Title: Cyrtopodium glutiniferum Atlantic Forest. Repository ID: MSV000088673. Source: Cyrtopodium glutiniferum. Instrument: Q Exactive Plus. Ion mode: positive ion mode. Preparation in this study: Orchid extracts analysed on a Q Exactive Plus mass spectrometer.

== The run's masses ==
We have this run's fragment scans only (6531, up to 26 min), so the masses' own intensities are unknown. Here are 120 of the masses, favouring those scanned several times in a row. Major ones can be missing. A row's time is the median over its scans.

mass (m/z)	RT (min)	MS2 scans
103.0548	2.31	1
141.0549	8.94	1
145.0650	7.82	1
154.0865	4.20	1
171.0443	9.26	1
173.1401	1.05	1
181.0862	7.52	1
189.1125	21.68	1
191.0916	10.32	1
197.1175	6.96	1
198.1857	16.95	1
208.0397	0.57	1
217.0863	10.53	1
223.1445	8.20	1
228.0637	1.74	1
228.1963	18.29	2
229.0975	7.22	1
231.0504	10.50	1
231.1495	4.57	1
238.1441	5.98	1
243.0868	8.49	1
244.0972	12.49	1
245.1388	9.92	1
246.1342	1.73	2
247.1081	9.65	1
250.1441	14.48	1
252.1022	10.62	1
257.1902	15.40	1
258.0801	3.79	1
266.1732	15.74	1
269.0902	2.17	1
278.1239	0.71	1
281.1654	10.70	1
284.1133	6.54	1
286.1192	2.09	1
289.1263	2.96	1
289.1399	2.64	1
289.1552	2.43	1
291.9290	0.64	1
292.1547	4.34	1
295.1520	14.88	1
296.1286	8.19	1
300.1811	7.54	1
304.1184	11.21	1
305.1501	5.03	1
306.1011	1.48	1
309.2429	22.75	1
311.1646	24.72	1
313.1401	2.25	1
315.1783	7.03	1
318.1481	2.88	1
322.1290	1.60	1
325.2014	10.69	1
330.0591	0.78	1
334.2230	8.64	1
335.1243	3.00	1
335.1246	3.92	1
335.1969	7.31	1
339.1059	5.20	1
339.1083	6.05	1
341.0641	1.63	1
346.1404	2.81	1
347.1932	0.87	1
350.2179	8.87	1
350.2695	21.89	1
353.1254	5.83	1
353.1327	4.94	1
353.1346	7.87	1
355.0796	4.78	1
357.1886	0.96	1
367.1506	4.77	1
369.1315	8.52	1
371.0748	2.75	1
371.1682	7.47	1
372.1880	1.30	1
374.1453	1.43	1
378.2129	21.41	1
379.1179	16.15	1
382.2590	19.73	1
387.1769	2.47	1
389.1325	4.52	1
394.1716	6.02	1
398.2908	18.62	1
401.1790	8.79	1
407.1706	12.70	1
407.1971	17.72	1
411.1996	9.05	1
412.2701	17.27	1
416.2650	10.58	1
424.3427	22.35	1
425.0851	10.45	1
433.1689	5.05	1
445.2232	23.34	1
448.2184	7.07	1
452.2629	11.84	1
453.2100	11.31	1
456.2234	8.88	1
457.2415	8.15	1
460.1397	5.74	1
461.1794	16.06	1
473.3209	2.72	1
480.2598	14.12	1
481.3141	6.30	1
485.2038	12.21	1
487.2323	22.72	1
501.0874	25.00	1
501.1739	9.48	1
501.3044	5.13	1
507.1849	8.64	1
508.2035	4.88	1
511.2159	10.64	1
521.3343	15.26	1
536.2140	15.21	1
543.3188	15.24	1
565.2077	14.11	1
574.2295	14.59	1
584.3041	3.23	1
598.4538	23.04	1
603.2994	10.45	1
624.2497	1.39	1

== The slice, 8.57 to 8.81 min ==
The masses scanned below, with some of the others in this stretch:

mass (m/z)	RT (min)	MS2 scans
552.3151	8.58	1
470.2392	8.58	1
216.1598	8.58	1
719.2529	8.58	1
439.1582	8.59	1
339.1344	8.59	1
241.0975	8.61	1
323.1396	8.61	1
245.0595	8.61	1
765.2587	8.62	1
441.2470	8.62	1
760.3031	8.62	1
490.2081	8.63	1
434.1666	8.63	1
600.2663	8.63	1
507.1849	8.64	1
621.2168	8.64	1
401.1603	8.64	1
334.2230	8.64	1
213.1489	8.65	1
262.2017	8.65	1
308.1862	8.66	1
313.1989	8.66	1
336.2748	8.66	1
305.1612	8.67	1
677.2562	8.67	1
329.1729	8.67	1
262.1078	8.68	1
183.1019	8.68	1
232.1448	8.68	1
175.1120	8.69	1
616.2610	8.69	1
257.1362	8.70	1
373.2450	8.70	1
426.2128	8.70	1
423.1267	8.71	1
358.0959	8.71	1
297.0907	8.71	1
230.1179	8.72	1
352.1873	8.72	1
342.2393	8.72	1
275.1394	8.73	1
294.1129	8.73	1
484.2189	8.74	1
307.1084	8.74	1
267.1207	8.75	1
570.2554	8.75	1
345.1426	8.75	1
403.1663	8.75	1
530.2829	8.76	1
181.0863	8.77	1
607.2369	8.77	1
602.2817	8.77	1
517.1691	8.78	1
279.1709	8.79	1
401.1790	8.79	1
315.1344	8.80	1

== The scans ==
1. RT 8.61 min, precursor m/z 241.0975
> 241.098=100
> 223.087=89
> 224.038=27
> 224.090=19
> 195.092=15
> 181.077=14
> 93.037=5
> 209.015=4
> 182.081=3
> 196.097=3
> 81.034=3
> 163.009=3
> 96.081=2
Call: [M+H]+ of C14H12N2O2; best candidate, uncertain: O=C(O)CCc1nccc2c1[nH]c1ccccc12. Class: Harmala alkaloids.
Chance of each structure for C14H12N2O2 [M+H]+:
- 0.51 O=C(O)CCc1nccc2c1[nH]c1ccccc12
- 0.08 1-[3-(hydroxymethyl)-9H-pyrido[3,4-b]indol-1-yl]ethanone, CC(=O)c1nc(CO)cc2c1[nH]c1ccccc12
- 0.03 3-(5H-pyrido[4,3-b]indol-6-yl)propanoic acid, O=C(O)CCc1cccc2c1[nH]c1ccncc12
- 0.38 something else
Peak formulas, by exact mass:
- m/z 181.077 C12H9N2+ loss of C2H4O2
- m/z 195.092 C13H11N2+ loss of CH2O2
- m/z 223.087 C14H11N2O+ loss of H2O
- m/z 241.098 precursor

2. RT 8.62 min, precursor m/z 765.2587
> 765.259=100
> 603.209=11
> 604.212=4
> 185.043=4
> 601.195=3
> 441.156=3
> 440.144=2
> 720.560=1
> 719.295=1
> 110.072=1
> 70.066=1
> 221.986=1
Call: [M+Na]+ of Eleutheroside E (C34H46O18); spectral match. COc1cc(C2OCC3C(c4cc(OC)c(OC5OC(CO)C(O)C(O)C5O)c(OC)c4)OCC23)cc(OC)c1OC1OC(CO)C(O)C(O)C1O A positional isomer or stereoisomer could give the same spectrum.
Peak formulas, by exact mass:
- m/z 185.043 C6H10NaO5+
- m/z 441.156 C24H25O8+
- m/z 603.209 C28H36NaO13+ loss of C6H10O5
- m/z 765.259 precursor

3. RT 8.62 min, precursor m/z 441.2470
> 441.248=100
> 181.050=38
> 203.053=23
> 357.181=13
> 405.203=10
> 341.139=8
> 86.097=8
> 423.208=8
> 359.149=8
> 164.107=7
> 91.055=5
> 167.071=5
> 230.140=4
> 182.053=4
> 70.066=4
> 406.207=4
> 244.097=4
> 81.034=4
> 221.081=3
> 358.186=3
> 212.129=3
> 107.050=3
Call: By mass alone: 107.050 C7H7O+, 91.055 C7H7+, 86.097 C5H12N+, 81.034 C5H5O+. Commonly read as 86.097 (leucine or isoleucine immonium), though other structures fit.

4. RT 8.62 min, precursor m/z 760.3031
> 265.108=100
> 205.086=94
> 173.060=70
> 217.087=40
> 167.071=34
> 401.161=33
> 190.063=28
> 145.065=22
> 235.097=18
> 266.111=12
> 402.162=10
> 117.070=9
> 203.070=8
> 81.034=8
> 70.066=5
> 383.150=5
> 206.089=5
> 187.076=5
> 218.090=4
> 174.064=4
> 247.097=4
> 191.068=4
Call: Elutes with scan 2, and together they fit one molecule, C34H46O18, as [M+Na]+ there and [M+NH4]+ here. Neutral formula C34H46O18 ([M+NH4]+); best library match Eleutheroside E, SMILES COc1cc(C2OCC3C(c4cc(OC)c(OC5OC(CO)C(O)C(O)C5O)c(OC)c4)OCC23)cc(OC)c1OC1OC(CO)C(O)C(O)C1O. No standard was run, so an isomer is possible.
Peak formulas, by exact mass:
- m/z 81.034 C5H5O+
- m/z 117.070 C9H9+
- m/z 145.065 C10H9O+
- m/z 167.071 C9H11O3+
- m/z 173.060 C11H9O2+
- m/z 187.076 C12H11O2+
- m/z 190.063 C11H10O3+•
- m/z 205.086 C12H13O3+
- m/z 217.087 C13H13O3+
- m/z 235.097 C13H15O4+
- m/z 247.097 C14H15O4+
- m/z 265.108 C14H17O5+
- m/z 383.150 C22H23O6+
- m/z 401.161 C22H25O7+

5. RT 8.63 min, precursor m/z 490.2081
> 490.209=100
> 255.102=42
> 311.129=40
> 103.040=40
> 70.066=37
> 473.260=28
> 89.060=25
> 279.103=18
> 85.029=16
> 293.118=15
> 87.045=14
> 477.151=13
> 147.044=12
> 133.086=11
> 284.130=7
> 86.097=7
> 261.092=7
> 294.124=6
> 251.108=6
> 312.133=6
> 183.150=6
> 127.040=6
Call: Best ion formula, uncertain: C25H32NO9+.
Peak formulas, by exact mass:
- m/z 70.066 C4H8N+
- m/z 85.029 C4H5O2+
- m/z 86.097 C5H12N+
- m/z 87.045 C4H7O2+
- m/z 89.060 C4H9O2+
- m/z 103.040 C4H7O3+
- m/z 127.040 C6H7O3+
- m/z 133.086 C6H13O3+
- m/z 147.044 C9H7O2+
- m/z 251.108 C17H15O2+
- m/z 255.102 C16H15O3+
- m/z 261.092 C18H13O2+
- m/z 279.103 C18H15O3+
- m/z 284.130 C17H18NO3+
- m/z 293.118 C19H17O3+ loss of C6H15NO6
- m/z 311.129 C19H19O4+ loss of C6H13NO5
- m/z 490.209 precursor

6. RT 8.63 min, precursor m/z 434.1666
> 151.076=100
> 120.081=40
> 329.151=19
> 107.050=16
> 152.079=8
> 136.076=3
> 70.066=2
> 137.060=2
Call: By mass alone: 120.081 C8H10N+, 107.050 C7H7O+. Commonly read as 120.081 (phenylalanine immonium), though other structures fit.

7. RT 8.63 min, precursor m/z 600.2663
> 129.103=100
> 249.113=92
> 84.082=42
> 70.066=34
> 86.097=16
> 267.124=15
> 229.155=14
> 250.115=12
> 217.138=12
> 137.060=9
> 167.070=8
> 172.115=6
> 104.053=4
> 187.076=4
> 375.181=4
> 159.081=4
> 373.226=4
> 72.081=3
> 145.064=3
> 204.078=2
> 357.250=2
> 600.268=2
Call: The ion is C28H42NO13+. Class: Lignan glycosides.
Peak formulas, by exact mass:
- m/z 137.060 C8H9O2+
- m/z 159.081 C11H11O+
- m/z 167.070 C9H11O3+
- m/z 187.076 C12H11O2+
- m/z 249.113 C14H17O4+
- m/z 267.124 C14H19O5+
- m/z 375.181 C21H27O6+
- m/z 600.268 precursor

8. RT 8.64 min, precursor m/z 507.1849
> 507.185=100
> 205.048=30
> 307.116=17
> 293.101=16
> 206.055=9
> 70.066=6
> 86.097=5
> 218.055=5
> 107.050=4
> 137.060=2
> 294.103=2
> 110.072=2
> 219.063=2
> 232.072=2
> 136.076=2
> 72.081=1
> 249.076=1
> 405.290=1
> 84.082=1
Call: By mass alone: 136.076 C8H10NO+, 110.072 C5H8N3+, 107.050 C7H7O+, 86.097 C5H12N+, 70.066 C4H8N+. Commonly read as 86.097 (leucine or isoleucine immonium), 70.066 (proline immonium), though other structures fit.

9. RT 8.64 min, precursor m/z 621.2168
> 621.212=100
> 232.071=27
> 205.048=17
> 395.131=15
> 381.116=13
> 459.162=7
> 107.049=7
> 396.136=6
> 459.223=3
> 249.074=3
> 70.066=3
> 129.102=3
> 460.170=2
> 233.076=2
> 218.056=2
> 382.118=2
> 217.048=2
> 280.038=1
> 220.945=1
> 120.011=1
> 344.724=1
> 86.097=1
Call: By mass alone: 107.049 C7H7O+, 70.066 C4H8N+.

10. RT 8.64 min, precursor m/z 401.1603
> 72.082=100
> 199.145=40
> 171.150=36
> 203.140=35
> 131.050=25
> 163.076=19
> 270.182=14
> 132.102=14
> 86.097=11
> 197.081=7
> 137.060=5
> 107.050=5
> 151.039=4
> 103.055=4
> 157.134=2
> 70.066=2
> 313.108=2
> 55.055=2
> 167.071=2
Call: By mass alone: 171.150 C9H19N2O+, 132.102 C6H14NO2+, 86.097 C5H12N+, 72.082 C4H10N+.

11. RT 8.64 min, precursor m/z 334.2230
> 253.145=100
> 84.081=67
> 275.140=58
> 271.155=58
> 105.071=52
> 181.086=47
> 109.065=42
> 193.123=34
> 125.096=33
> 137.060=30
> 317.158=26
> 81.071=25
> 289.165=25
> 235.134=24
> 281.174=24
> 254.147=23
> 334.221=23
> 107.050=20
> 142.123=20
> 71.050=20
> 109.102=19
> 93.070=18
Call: Best ion formula, uncertain: C16H32NO6+.
Peak formulas, by exact mass:
- m/z 71.050 C4H7O+
- m/z 81.071 C6H9+
- m/z 93.070 C7H9+
- m/z 105.071 C8H9+
- m/z 107.050 C7H7O+
- m/z 109.065 C7H9O+
- m/z 109.102 C8H13+
- m/z 125.096 C8H13O+
- m/z 137.060 C8H9O2+
- m/z 181.086 C10H13O3+
- m/z 235.134 C14H19O3+
- m/z 253.145 C14H21O4+
- m/z 271.155 C14H23O5+
- m/z 289.165 C14H25O6+ loss of C2H7N
- m/z 334.221 precursor

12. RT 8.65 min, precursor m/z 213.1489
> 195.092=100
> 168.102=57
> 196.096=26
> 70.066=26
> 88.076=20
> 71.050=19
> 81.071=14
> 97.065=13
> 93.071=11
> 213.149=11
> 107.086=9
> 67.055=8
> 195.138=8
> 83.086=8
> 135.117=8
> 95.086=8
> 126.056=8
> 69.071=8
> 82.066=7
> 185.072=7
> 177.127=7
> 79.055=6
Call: By mass alone: 135.117 C10H15+, 107.086 C8H11+, 97.065 C6H9O+, 95.086 C7H11+, 93.071 C7H9+, 83.086 C6H11+, 81.071 C6H9+, 79.055 C6H7+, 69.071 C5H9+.

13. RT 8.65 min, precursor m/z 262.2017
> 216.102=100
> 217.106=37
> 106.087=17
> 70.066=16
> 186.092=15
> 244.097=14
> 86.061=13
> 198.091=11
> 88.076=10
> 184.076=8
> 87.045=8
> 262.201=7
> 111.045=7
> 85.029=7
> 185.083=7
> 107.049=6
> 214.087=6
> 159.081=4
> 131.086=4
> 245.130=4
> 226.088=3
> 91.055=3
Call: Best ion formula, uncertain: C13H28NO4+. The call may need more than this one scan. Much of the strong signal is not assigned to this ion.

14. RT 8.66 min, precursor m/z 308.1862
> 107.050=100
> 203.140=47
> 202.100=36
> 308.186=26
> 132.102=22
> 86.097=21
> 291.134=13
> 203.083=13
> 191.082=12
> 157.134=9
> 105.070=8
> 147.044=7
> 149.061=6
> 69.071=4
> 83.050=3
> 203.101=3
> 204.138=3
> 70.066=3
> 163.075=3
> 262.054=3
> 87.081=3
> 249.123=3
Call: Ion C17H26NO4+, likely [M+H]+ of C17H25NO4; structure open.
Peak formulas, by exact mass:
- m/z 86.097 C5H12N+
- m/z 105.070 C8H9+
- m/z 107.050 C7H7O+
- m/z 132.102 C6H14NO2+ loss of C11H12O2
- m/z 147.044 C9H7O2+ loss of C8H19NO2
- m/z 149.061 C9H9O2+ loss of C8H17NO2
- m/z 202.100 C13H14O2+•
- m/z 308.186 precursor

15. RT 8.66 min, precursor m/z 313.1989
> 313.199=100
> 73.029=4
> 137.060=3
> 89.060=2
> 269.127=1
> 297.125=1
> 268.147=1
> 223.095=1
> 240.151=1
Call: Ion C15H30NaO5+, likely [M+Na]+ of C15H30O5; structure open. This ion alone may not settle the call.
Peak formulas, by exact mass:
- m/z 73.029 C3H5O2+
- m/z 89.060 C4H9O2+
- m/z 137.060 C8H9O2+
- m/z 313.199 precursor

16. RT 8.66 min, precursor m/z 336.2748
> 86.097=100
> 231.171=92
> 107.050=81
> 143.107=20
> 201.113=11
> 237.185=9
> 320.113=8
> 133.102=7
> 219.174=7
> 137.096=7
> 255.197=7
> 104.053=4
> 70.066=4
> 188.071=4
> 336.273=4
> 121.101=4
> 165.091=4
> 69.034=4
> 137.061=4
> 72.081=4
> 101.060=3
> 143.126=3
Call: By mass alone: 133.102 C10H13+, 107.050 C7H7O+, 86.097 C5H12N+. Commonly read as 86.097 (leucine or isoleucine immonium), though other structures fit.

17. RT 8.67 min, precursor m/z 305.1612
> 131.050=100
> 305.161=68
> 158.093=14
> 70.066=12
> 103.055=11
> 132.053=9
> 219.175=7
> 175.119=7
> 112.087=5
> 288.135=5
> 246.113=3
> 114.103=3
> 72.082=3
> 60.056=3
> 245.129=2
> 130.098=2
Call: [M+H]+ of C15H20N4O3; best candidate, uncertain: N=C(N)NCCCC(NC(=O)C=Cc1ccccc1)C(=O)O.
Chance of each structure for C15H20N4O3 [M+H]+:
- 0.64 N=C(N)NCCCC(NC(=O)C=Cc1ccccc1)C(=O)O
- 0.36 something else
Peak formulas, by exact mass:
- m/z 70.066 C4H8N+
- m/z 103.055 C8H7+
- m/z 112.087 C5H10N3+ loss of C10H11NO3
- m/z 131.050 C9H7O+ loss of C6H14N4O2
- m/z 158.093 C6H12N3O2+ loss of C9H9NO
- m/z 175.119 C6H15N4O2+ loss of C9H6O
- m/z 305.161 precursor

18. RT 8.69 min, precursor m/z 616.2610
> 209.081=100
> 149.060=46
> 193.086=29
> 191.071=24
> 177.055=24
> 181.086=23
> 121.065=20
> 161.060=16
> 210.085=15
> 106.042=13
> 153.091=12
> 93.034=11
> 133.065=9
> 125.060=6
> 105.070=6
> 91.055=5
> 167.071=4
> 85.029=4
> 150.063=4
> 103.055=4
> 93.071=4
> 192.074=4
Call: Tentatively COc1cc(C=CCO)cc(OC)c1OC(CO)C(O)c1cc(OC)c(OC2OC(CO)C(O)C(O)C2O)c(OC)c1 or a related isomer (C28H38O14, [M+NH4]+).
Peak formulas, by exact mass:
- m/z 85.029 C4H5O2+
- m/z 91.055 C7H7+
- m/z 93.034 C6H5O+
- m/z 105.070 C8H9+
- m/z 106.042 C7H6O+•
- m/z 121.065 C8H9O+
- m/z 125.060 C7H9O2+
- m/z 133.065 C9H9O+
- m/z 149.060 C9H9O2+
- m/z 153.091 C9H13O2+
- m/z 161.060 C10H9O2+
- m/z 167.071 C9H11O3+
- m/z 177.055 C10H9O3+
- m/z 181.086 C10H13O3+
- m/z 191.071 C11H11O3+
- m/z 193.086 C11H13O3+
- m/z 209.081 C11H13O4+

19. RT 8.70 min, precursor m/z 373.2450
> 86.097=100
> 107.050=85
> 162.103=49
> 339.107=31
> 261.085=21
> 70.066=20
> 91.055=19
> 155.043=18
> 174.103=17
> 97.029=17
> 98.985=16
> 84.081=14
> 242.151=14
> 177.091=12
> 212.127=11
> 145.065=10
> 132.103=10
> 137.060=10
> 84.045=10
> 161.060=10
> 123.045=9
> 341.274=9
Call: By mass alone: 162.103 C9H12N3+, 132.103 C6H14NO2+, 123.045 C7H7O2+, 107.050 C7H7O+, 97.029 C5H5O2+, 91.055 C7H7+, 86.097 C5H12N+, 84.081 C5H10N+, 84.045 C4H6NO+, 70.066 C4H8N+. Commonly read as 91.055 (benzyl or tropylium), 86.097 (leucine or isoleucine immonium), 70.066 (proline immonium), though other structures fit. Tentative formulas, best first: C17H33N4O5+, score 0.24.

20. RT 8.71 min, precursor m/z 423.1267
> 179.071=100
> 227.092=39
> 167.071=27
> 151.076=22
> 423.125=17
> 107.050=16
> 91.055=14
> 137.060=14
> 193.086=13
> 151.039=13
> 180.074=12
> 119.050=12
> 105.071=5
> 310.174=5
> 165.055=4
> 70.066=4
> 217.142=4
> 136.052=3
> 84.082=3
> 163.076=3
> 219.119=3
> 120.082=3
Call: By mass alone: 151.039 C8H7O3+, 107.050 C7H7O+, 91.055 C7H7+.

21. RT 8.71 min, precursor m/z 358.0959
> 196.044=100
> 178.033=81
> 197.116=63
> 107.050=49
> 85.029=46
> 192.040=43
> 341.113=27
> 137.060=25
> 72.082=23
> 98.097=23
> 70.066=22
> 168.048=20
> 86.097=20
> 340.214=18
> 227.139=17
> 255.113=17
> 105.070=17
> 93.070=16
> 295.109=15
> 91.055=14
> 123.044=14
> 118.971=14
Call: Neutral losses: C6H10O5 to 196.044, C6H12O6 to 178.033. By mass alone: 107.050 C7H7O+, 105.070 C8H9+, 98.097 C6H12N+, 93.070 C7H9+, 91.055 C7H7+, 86.097 C5H12N+, 85.029 C4H5O2+, 72.082 C4H10N+, 70.066 C4H8N+. Commonly read as 86.097 (leucine or isoleucine immonium), 70.066 (proline immonium), though other structures fit.

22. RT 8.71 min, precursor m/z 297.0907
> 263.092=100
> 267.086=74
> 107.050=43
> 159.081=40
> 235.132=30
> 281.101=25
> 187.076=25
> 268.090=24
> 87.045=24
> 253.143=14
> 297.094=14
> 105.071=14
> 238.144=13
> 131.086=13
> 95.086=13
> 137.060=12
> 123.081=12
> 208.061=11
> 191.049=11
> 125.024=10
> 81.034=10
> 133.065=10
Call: By mass alone: 159.081 C11H11O+, 133.065 C9H9O+, 131.086 C10H11+, 125.024 C6H5O3+, 123.081 C8H11O+, 107.050 C7H7O+, 105.071 C8H9+, 95.086 C7H11+, 87.045 C4H7O2+, 81.034 C5H5O+.

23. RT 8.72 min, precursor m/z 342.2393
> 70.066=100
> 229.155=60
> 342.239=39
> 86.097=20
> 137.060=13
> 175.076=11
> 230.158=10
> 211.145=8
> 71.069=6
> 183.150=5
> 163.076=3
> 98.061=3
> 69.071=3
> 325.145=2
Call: Level 2: diprotin A | C17H31N3O4 | [M+H]+ | CCC(C)C(N)C(=O)N1CCCC1C(=O)NC(C(=O)O)C(C)CC Regioisomers cannot be ruled out by MS2. Compound class: Organic acids and derivatives / Carboxylic acids and derivatives.
Peak formulas, by exact mass:
- m/z 69.071 C5H9+
- m/z 70.066 C4H8N+
- m/z 86.097 C5H12N+
- m/z 98.061 C5H8NO+
- m/z 183.150 C10H19N2O+ loss of C7H13NO3
- m/z 211.145 C11H19N2O2+ loss of C6H13NO2
- m/z 229.155 C11H21N2O3+ loss of C6H11NO
- m/z 342.239 precursor

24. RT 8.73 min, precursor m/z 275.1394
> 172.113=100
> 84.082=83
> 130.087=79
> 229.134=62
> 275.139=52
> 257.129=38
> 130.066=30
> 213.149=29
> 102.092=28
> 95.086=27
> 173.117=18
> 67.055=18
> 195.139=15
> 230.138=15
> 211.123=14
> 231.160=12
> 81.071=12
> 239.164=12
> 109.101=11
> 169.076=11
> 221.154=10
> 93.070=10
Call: Ion C15H19N2O3+, likely [M+H]+ of C15H18N2O3; structure open.
Peak formulas, by exact mass:
- m/z 67.055 C5H7+
- m/z 81.071 C6H9+ loss of C9H10N2O3
- m/z 84.082 C5H10N+ loss of C10H9NO3
- m/z 93.070 C7H9+ loss of C8H10N2O3
- m/z 95.086 C7H11+ loss of C8H8N2O3
- m/z 102.092 C5H12NO+ loss of C10H7NO2
- m/z 109.101 C8H13+ loss of C7H6N2O3
- m/z 130.066 C9H8N+ loss of C6H11NO3
- m/z 130.087 C6H12NO2+ loss of C9H7NO
- m/z 169.076 C11H9N2+ loss of C4H10O3
- m/z 172.113 C12H14N+ loss of C3H5NO3
- m/z 229.134 C14H17N2O+ loss of CH2O2
- m/z 257.129 C15H17N2O2+ loss of H2O
- m/z 275.139 precursor

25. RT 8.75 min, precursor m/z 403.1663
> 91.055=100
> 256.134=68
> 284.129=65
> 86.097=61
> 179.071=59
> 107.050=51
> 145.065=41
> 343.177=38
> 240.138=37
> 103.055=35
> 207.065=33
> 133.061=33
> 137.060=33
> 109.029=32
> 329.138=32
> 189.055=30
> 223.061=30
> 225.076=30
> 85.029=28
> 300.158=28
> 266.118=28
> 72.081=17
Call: By mass alone: 145.065 C10H9O+, 109.029 C6H5O2+, 107.050 C7H7O+, 103.055 C8H7+, 91.055 C7H7+, 86.097 C5H12N+, 85.029 C4H5O2+, 72.081 C4H10N+. Commonly read as 91.055 (benzyl or tropylium), 86.097 (leucine or isoleucine immonium), though other structures fit.

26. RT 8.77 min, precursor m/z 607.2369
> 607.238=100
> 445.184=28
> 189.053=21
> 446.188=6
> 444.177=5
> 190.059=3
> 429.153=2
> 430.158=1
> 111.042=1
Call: Ion C28H40NaO13+, likely [M+Na]+ of C28H40O13; structure open. Class: Lignan glycosides.
Chance of each structure for C28H40O13 [M+Na]+:
- 0.45 COc1cc(CC(CO)C(CO)Cc2cc(OC)c(OC3OC(CO)C(O)C(O)C3O)c(OC)c2)cc(OC)c1O
- 0.04 COCC(Cc1cc(OC)c(O)c(OC)c1)C(COC1OC(CO)C(O)C(O)C1O)Cc1cc(O)c(O)c(OC)c1
- 0.03 COc1cc(CC(CO)C(COC2OC(CO)C(O)C(O)C2O)Cc2cc(OC)c(O)c(OC)c2)cc(OC)c1O
- 0.48 something else
Peak formulas, by exact mass:
- m/z 189.053 C9H10NaO3+
- m/z 429.153 C21H26NaO8+ loss of C7H14O5
- m/z 444.177 C22H29NaO8+•
- m/z 445.184 C22H30NaO8+ loss of C6H10O5
- m/z 607.238 precursor

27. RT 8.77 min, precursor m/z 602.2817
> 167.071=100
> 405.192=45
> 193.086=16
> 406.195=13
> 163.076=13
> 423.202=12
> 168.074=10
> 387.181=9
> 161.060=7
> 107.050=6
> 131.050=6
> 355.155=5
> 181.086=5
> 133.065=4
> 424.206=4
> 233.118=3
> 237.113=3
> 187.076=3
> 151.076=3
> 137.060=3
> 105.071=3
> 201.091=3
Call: Elutes with scan 26, and the two masses fit one molecule, C28H40O13, as [M+Na]+ there and [M+NH4]+ here. Tentatively COc1cc(CC(CO)C(COC2OC(CO)C(O)C(O)C2O)Cc2cc(OC)c(O)c(OC)c2)cc(OC)c1O or a related isomer (C28H40O13, [M+NH4]+).
Chance of each structure for C28H40O13 [M+NH4]+:
- 0.23 COc1cc(CC(CO)C(COC2OC(CO)C(O)C(O)C2O)Cc2cc(OC)c(O)c(OC)c2)cc(OC)c1O
- 0.04 COCC(Cc1cc(OC)c(O)c(OC)c1)C(COC1OC(CO)C(O)C(O)C1O)Cc1cc(O)c(O)c(OC)c1
- 0.03 COc1cc(CC(CO)C(CO)Cc2cc(OC)c(OC3OC(CO)C(O)C(O)C3O)c(OC)c2)cc(OC)c1O
- 0.70 something else
Peak formulas, by exact mass:
- m/z 107.050 C7H7O+
- m/z 131.050 C9H7O+
- m/z 133.065 C9H9O+
- m/z 161.060 C10H9O2+
- m/z 163.076 C10H11O2+
- m/z 167.071 C9H11O3+
- m/z 181.086 C10H13O3+
- m/z 193.086 C11H13O3+
- m/z 405.192 C22H29O7+ loss of C6H15NO6
- m/z 423.202 C22H31O8+ loss of C6H13NO5

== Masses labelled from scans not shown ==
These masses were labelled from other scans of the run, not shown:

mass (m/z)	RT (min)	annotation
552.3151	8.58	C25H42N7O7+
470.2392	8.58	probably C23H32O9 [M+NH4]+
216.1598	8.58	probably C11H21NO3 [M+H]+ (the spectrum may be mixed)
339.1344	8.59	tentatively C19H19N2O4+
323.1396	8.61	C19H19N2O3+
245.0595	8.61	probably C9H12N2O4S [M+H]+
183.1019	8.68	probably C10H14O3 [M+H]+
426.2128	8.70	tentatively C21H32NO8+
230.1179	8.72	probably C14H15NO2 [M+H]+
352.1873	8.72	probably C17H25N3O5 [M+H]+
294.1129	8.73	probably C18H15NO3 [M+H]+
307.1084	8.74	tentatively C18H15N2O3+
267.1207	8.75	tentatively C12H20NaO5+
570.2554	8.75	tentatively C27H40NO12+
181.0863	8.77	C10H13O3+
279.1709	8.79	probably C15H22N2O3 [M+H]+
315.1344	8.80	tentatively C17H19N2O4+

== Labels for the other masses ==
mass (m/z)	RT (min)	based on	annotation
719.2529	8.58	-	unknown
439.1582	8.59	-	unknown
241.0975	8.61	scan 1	tentatively O=C(O)CCc1nccc2c1[nH]c1ccccc12, C14H12N2O2 [M+H]+
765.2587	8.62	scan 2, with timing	probably [M+Na]+ of the molecule that gives 760.3031 (putatively Eleutheroside E or an isomer)
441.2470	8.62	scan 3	unknown
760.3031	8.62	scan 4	putatively Eleutheroside E or an isomer, C34H46O18 [M+NH4]+
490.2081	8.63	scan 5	tentatively C25H32NO9+
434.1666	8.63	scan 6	unknown
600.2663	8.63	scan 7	C28H42NO13+
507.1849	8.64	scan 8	unknown
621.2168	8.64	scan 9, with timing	probably [M+Na]+ of the molecule that gives 616.2610 (C28H38O14)
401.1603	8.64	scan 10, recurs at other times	unknown (perhaps background, or a peak's tail)
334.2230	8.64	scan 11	tentatively C16H32NO6+
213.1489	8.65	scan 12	unknown
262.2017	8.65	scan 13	tentatively C13H28NO4+ (the spectrum may be mixed)
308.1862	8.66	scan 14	probably C17H25NO4 [M+H]+
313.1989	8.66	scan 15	probably C15H30O5 [M+Na]+
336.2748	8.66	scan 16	unknown
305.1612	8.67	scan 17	tentatively N=C(N)NCCCC(NC(=O)C=Cc1ccccc1)C(=O)O, C15H20N4O3 [M+H]+
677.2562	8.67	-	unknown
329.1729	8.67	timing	probably [M+K]+ of the molecule that gives 313.1989 (C15H30O5)
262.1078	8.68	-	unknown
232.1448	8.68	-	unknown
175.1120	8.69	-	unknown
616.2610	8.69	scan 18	tentatively COc1cc(C=CCO)cc(OC)c1OC(CO)C(O)c1cc(OC)c(OC2OC(CO)C(O)C(O)C2O)c(OC)c1 or an isomer, C28H38O14 [M+NH4]+
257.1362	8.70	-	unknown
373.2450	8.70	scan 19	unknown
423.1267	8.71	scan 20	unknown
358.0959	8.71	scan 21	unknown
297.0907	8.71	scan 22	unknown
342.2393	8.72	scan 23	putatively diprotin A or an isomer, C17H31N3O4 [M+H]+
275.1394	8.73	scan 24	probably C15H18N2O3 [M+H]+
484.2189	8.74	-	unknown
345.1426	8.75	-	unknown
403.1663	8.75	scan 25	unknown
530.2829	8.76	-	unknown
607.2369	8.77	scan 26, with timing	probably [M+Na]+ of the molecule that gives 602.2817 (C28H40O13)
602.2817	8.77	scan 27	tentatively COc1cc(CC(CO)C(COC2OC(CO)C(O)C(O)C2O)Cc2cc(OC)c(O)c(OC)c2)cc(OC)c1O or an isomer, C28H40O13 [M+NH4]+
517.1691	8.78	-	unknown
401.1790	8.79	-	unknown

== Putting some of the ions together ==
- At 8.62 min, 2 masses probably come from one molecule, putatively Eleutheroside E or an isomer (C34H46O18): 760.3031 [M+NH4]+ and 765.2587 [M+Na]+.
- At 8.66 min, 2 masses probably come from one molecule, C15H30O5: 313.1989 [M+Na]+ and 329.1729 [M+K]+.
- At 8.69 min, 2 masses probably come from one molecule, tentatively COc1cc(C=CCO)cc(OC)c1OC(CO)C(O)c1cc(OC)c(OC2OC(CO)C(O)C(O)C2O)c(OC)c1 or an isomer (C28H38O14): 616.2610 [M+NH4]+ and 621.2168 [M+Na]+.
- At 8.77 min, 2 masses probably come from one molecule, tentatively COc1cc(CC(CO)C(COC2OC(CO)C(O)C(O)C2O)Cc2cc(OC)c(O)c(OC)c2)cc(OC)c1O or an isomer (C28H40O13): 602.2817 [M+NH4]+ and 607.2369 [M+Na]+.